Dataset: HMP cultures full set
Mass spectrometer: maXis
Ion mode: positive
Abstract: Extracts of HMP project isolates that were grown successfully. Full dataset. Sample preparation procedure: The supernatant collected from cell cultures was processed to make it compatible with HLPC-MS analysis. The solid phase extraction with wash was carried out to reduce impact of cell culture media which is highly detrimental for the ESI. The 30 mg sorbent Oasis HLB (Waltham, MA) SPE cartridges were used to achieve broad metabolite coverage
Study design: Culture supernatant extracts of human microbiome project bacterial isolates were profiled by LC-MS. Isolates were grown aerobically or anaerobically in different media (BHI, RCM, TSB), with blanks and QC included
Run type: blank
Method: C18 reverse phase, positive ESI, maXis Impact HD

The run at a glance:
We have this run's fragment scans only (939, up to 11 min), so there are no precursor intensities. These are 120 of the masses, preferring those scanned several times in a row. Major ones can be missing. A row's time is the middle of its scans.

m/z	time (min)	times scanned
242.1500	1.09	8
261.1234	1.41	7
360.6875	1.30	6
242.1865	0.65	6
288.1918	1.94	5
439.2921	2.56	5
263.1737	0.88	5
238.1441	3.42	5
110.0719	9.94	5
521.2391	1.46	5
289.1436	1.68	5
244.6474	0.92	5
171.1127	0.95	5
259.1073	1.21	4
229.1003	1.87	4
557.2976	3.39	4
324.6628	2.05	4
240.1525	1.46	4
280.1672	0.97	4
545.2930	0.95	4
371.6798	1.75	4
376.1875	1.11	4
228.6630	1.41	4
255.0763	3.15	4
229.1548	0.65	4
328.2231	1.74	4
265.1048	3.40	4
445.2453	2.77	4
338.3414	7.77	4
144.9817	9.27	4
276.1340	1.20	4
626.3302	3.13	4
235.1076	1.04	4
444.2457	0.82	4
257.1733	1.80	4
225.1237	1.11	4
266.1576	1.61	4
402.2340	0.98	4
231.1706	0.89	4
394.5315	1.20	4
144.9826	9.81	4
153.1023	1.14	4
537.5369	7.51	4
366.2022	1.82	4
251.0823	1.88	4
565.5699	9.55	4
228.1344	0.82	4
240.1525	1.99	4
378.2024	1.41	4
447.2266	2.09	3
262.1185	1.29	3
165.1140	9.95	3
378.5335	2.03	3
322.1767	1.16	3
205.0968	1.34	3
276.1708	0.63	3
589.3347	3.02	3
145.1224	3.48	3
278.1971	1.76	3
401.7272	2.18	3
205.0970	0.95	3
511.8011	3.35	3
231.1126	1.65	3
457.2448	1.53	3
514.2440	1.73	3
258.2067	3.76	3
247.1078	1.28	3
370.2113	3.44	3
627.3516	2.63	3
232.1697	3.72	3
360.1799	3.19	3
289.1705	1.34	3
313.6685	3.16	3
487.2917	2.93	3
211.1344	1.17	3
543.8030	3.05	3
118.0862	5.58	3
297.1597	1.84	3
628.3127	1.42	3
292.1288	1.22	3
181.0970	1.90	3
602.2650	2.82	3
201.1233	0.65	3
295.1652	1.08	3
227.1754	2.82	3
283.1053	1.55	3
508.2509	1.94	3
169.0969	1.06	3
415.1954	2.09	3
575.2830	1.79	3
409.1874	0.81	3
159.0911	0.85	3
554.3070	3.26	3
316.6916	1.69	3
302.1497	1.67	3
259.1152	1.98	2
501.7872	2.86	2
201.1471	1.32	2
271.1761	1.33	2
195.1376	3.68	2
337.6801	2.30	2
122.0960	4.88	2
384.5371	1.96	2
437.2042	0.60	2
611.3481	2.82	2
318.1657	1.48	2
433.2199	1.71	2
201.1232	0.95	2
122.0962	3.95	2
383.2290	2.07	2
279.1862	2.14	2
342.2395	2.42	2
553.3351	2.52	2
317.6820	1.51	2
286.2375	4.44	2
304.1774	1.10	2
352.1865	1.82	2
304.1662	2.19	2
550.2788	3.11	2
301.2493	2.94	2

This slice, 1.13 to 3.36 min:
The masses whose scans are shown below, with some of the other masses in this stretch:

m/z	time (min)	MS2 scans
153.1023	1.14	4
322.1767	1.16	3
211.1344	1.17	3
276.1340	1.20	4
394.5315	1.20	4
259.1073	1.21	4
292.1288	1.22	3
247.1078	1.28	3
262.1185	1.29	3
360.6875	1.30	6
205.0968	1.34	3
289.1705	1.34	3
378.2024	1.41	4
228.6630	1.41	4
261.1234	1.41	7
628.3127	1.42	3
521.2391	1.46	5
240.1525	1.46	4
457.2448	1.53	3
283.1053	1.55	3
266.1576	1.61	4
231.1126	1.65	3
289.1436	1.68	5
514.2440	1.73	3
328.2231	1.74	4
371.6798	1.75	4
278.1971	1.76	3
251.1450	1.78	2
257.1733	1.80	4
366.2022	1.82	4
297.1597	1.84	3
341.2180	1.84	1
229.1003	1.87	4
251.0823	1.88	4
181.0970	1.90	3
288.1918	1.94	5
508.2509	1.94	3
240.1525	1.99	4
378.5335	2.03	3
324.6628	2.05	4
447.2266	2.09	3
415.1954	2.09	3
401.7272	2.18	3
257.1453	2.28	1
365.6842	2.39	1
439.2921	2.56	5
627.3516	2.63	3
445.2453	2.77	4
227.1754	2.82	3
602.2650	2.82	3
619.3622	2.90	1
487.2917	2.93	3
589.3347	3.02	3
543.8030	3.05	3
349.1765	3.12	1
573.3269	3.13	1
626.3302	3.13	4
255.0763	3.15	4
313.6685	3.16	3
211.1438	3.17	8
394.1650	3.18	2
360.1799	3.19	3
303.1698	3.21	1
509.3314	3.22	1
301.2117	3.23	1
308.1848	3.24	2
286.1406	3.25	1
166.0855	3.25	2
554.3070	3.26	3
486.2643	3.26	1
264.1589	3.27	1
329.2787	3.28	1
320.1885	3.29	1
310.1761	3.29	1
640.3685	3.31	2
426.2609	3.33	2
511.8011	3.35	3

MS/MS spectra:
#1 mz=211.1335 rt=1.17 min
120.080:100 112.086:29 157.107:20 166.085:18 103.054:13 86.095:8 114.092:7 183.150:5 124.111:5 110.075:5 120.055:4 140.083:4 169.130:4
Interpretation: No confident formula. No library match.

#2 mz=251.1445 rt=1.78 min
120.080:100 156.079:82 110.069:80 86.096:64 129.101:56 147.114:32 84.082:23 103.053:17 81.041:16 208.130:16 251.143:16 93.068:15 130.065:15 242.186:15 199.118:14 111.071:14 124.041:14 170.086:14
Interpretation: No confident formula. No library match.

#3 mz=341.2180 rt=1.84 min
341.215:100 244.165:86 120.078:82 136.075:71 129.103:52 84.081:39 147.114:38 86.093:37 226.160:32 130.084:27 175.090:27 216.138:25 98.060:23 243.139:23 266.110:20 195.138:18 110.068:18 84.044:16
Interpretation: C16H29N4O4+; most likely C16H28N4O4 as [M+H]+. No structure assigned. This scan alone may not settle the call.
Ranked candidates for C16H28N4O4 [M+H]+: prolylprolyllysine, NCCCCC(NC(=O)C1CCCN1C(=O)C1CCCN1)C(=O)O: 15%; not listed: 85%

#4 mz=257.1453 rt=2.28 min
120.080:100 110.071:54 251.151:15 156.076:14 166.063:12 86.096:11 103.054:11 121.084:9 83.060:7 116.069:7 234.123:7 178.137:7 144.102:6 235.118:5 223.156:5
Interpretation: By mass alone: 86.096 C5H12N+. No confident formula. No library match.

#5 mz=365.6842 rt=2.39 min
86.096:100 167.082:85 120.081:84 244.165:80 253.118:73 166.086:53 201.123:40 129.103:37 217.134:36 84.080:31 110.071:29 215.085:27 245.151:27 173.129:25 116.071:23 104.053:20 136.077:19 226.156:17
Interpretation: By mass alone: 116.071 C5H10NO2+, 86.096 C5H12N+, 84.080 C5H10N+. Commonly read as 86.096 (leucine or isoleucine immonium), 84.080 (lysine or pipecolate immonium), though other structures fit. No confident formula. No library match.

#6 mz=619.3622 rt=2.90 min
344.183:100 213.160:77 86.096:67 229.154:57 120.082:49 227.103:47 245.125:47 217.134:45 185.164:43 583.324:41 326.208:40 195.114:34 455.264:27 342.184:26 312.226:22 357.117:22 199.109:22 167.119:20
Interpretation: By mass alone: 167.119 C9H15N2O+, 86.096 C5H12N+. Commonly read as 86.096 (leucine or isoleucine immonium), though other structures fit. No confident formula. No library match.

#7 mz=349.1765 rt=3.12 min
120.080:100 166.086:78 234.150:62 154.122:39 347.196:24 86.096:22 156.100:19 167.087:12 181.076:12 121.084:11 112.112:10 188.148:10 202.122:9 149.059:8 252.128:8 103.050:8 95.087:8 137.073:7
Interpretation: By mass alone: 112.112 C7H14N+, 103.050 C3H7N2O2+, 86.096 C5H12N+. Commonly read as 86.096 (leucine or isoleucine immonium), though other structures fit. No confident formula. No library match.

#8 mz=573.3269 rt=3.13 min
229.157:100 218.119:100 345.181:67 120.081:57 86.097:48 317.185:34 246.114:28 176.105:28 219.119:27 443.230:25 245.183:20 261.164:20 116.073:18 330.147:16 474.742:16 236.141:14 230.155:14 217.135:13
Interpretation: Best ion formula, uncertain: C25H45N6O9+. This spectrum alone may not be enough to confirm it.

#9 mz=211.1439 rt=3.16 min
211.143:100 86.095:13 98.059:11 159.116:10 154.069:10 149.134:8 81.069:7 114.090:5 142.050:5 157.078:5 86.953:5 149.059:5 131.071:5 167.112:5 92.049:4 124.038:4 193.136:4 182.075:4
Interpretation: C11H19N2O2+; most likely C11H18N2O2 as [M+H]+. No structure assigned.

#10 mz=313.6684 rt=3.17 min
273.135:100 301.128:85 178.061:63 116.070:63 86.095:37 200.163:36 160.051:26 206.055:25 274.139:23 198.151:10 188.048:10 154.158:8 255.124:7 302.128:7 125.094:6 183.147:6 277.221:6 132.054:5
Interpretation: By mass alone: 86.095 C5H12N+. Commonly read as 86.095 (leucine or isoleucine immonium), though other structures fit. No confident formula. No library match.

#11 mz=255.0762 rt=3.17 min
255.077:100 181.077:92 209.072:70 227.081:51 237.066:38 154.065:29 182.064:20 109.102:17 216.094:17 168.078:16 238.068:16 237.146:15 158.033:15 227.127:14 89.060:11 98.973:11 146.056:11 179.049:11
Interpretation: Neutral losses: H2O to 237.066, CO to 227.081. C14H11N2O3+; most likely C14H10N2O3 as [M+H]+. No structure assigned.

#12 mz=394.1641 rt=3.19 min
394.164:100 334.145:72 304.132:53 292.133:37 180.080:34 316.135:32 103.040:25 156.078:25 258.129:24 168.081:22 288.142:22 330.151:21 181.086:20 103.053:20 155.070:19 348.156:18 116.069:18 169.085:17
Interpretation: Neutral losses: CH2O2 to 348.156. Best ion formula, uncertain: C23H24NO5+.

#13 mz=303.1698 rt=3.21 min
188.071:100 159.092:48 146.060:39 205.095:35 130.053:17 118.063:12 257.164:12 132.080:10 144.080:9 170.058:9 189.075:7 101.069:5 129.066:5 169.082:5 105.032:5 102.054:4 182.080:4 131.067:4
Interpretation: Neutral losses: CH2O2 to 257.164. C17H23N2O3+; most likely C17H22N2O3 as [M+H]+. No structure assigned. Likely class: Carboxylic acids and derivatives.
Ranked candidates for C17H22N2O3 [M+H]+: 2-(hexanoylamino)-3-(1H-indol-3-yl)propanoic acid, CCCCCC(=O)NC(Cc1c[nH]c2ccccc12)C(=O)O (in silico): 9%; 3-(1H-indol-3-yl)-2-(3-methylpentanoylamino)propanoic acid, CCC(C)CC(=O)NC(Cc1c[nH]c2ccccc12)C(=O)O: 8%; CC(C)C(C)C(=O)NC(Cc1c[nH]c2ccccc12)C(=O)O: 7%; not listed: 76%

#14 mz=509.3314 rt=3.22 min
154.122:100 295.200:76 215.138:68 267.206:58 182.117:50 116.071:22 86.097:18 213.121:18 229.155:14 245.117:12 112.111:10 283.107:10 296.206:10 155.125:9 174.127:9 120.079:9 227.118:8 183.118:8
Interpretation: By mass alone: 174.127 C12H16N+, 116.071 C5H10NO2+, 112.111 C7H14N+, 86.097 C5H12N+. Commonly read as 86.097 (leucine or isoleucine immonium), though other structures fit. No confident formula. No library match.

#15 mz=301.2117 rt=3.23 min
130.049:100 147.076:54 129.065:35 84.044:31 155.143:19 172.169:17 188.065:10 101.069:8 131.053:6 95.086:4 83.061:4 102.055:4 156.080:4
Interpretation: Neutral losses: C5H7NO3 to 172.169. [M+H]+ of C15H28N2O4; best candidate, uncertain: Gln-C10:0, CCCCCCCCCC(=O)NC(CCC(N)=O)C(=O)O.
Ranked candidates for C15H28N2O4 [M+H]+: Gln-C10:0, CCCCCCCCCC(=O)NC(CCC(N)=O)C(=O)O: 64%; 2-amino-5-(decanoylamino)-5-oxopentanoic acid, CCCCCCCCCC(=O)NC(=O)CCC(N)C(=O)O: 4%; not listed: 32%

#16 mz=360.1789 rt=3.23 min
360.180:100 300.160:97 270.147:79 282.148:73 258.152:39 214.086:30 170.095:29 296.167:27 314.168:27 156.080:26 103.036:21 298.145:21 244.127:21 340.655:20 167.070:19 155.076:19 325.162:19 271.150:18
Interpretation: C20H26NO5+; most likely C20H25NO5 as [M+H]+. No structure assigned.

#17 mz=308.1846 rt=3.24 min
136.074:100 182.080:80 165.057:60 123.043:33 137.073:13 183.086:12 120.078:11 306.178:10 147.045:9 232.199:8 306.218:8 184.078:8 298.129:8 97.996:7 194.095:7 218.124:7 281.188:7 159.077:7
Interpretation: Likely Tyr-C8:0, CCCCCCCC(=O)NC(Cc1ccc(O)cc1)C(=O)O (C17H25NO4, [M+H]+).
Ranked candidates for C17H25NO4 [M+H]+: Tyr-C8:0, CCCCCCCC(=O)NC(Cc1ccc(O)cc1)C(=O)O: 71%; not listed: 29%

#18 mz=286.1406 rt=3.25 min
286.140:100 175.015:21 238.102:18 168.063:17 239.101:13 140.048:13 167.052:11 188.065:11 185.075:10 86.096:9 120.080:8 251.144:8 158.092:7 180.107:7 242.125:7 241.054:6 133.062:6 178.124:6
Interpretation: Composition C15H21NNaO3+; not identified further. Another ion of the same compound would help confirm this.

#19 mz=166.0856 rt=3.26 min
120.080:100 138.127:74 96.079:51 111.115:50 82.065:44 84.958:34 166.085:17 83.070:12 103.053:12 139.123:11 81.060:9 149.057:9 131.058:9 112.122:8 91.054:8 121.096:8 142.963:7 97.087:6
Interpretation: Composition C9H12NO2+; not identified further. Possibly formed in the source. Much of the strong signal is not assigned to this ion.

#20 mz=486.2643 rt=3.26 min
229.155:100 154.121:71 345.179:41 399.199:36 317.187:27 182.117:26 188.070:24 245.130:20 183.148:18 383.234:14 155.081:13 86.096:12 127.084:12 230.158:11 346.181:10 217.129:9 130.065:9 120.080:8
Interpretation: By mass alone: 130.065 C9H8N+, 86.096 C5H12N+. No confident formula. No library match.

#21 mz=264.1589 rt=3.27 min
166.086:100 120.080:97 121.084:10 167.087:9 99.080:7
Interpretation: [M+H]+, C15H21NO3, CCCCCC(=O)NC(Cc1ccccc1)C(=O)O, Phe-C6:0 [level 2] A positional isomer or stereoisomer could give the same spectrum.

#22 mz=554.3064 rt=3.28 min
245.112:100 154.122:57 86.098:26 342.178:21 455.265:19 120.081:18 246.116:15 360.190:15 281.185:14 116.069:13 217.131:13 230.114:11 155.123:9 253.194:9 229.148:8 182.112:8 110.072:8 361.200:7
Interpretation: By mass alone: 116.069 C5H10NO2+. No confident formula. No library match.

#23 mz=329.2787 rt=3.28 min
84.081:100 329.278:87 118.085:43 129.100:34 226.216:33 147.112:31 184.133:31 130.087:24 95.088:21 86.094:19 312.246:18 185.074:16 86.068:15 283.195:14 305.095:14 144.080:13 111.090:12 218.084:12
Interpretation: Best ion formula, uncertain: C18H37N2O3+.
Ranked candidates for C18H36N2O3 [M+H]+: Lauroyl Lysine, CCCCCCCCCCCC(=O)NCCCCC(N)C(=O)O: 15%; Lys-C12:0, CCCCCCCCCCCC(=O)NC(CCCCN)C(=O)O: 9%; not listed: 76%

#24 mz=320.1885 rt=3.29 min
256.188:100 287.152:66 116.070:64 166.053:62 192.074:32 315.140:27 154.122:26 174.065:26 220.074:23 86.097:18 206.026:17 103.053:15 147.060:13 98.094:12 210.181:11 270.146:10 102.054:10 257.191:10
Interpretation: C15H30NO4S+; most likely C15H29NO4S as [M+H]+. No structure assigned.

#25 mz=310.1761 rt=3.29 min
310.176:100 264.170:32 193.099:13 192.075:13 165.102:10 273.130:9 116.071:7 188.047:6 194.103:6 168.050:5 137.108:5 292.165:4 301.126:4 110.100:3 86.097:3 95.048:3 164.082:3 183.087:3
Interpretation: Neutral losses: H2O to 292.165, CH2O2 to 264.170. Best ion formula, uncertain: C15H24N3O4+.

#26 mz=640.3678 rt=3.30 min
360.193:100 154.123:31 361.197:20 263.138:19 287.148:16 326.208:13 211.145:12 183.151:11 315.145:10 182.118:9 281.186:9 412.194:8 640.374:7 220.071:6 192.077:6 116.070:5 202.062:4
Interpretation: By mass alone: 154.123 C9H16NO+, 116.070 C5H10NO2+. No confident formula. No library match.

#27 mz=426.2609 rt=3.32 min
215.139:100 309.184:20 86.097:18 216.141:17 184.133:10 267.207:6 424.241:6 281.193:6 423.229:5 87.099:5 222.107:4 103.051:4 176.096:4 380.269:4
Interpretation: C21H36N3O6+; most likely C21H35N3O6 as [M+H]+. No structure assigned.

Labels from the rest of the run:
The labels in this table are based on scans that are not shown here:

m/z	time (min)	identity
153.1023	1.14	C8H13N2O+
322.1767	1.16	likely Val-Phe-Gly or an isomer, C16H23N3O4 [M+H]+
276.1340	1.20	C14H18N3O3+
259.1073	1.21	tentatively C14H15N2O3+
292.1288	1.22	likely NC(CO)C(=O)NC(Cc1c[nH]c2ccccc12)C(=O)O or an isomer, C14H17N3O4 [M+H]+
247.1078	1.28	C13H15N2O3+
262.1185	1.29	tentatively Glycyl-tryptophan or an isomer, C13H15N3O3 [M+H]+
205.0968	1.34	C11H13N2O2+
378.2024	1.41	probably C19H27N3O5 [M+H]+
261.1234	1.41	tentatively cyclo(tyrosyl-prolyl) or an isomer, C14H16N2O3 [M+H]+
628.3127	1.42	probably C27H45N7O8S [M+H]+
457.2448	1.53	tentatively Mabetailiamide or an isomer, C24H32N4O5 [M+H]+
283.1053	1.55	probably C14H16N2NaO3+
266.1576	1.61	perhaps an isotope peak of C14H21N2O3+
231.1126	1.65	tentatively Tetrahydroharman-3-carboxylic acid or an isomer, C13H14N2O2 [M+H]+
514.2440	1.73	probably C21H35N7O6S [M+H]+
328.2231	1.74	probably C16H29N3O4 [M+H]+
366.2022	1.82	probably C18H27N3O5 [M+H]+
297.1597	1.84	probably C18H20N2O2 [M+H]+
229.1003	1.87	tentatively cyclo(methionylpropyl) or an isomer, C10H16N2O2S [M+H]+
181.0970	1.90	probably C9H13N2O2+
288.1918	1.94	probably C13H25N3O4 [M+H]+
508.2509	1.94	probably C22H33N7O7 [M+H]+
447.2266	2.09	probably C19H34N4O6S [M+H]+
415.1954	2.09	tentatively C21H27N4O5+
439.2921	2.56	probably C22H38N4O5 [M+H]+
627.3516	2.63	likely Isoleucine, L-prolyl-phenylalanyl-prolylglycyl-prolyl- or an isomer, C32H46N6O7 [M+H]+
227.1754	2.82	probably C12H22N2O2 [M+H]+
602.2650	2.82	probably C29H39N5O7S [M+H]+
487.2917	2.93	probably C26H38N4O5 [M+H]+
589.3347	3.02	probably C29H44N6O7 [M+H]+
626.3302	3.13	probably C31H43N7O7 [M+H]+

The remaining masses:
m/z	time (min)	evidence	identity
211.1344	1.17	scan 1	no label
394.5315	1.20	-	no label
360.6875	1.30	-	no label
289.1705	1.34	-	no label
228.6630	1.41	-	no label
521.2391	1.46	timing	probably [2M+H]+ of the molecule that gives 261.1234 (tentatively cyclo(tyrosyl-prolyl) or an isomer)
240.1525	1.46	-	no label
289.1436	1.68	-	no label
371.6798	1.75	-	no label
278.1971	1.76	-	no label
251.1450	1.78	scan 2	no label
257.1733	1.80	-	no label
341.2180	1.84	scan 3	probably C16H28N4O4 [M+H]+
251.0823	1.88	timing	probably [M+Na]+ of the molecule that gives 229.1003 (tentatively cyclo(methionylpropyl) or an isomer)
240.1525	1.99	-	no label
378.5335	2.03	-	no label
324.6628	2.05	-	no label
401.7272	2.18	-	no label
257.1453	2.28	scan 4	no label
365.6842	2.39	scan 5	no label
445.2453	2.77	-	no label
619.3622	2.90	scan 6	no label
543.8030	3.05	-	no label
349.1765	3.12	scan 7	no label
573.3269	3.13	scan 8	tentatively C25H45N6O9+
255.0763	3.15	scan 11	probably C14H10N2O3 [M+H]+
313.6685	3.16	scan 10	no label
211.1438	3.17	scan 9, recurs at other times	probably C11H18N2O2 [M+H]+ (perhaps background, or a peak's tail)
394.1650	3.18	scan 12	tentatively C23H24NO5+
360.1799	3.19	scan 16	probably C20H25NO5 [M+H]+
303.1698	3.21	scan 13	probably C17H22N2O3 [M+H]+
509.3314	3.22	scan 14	no label
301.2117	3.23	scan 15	tentatively Gln-C10:0, C15H28N2O4 [M+H]+
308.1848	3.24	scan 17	likely Tyr-C8:0, C17H25NO4 [M+H]+
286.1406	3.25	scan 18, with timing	probably [M+Na]+ of the molecule that gives 264.1589 (putatively Phe-C6:0)
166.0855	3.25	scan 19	probably C9H12NO2+ (the spectrum may be mixed)
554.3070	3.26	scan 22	no label
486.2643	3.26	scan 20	no label
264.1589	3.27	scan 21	putatively Phe-C6:0, C15H21NO3 [M+H]+
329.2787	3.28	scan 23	tentatively C18H37N2O3+
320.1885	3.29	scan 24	probably C15H29NO4S [M+H]+
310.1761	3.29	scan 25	tentatively C15H24N3O4+
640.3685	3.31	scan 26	no label
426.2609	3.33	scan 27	probably C21H35N3O6 [M+H]+
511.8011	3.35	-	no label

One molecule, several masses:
- At 1.41 min, 2 masses probably come from one molecule, tentatively cyclo(tyrosyl-prolyl) or an isomer (C14H16N2O3): 261.1234 [M+H]+ and 521.2391 [2M+H]+.
- At 1.87 min, 2 masses probably come from one molecule, tentatively cyclo(methionylpropyl) or an isomer (C10H16N2O2S): 229.1003 [M+H]+ and 251.0823 [M+Na]+.
- At 3.27 min, 2 masses probably come from one molecule, putatively Phe-C6:0 (C15H21NO3): 264.1589 [M+H]+ and 286.1406 [M+Na]+.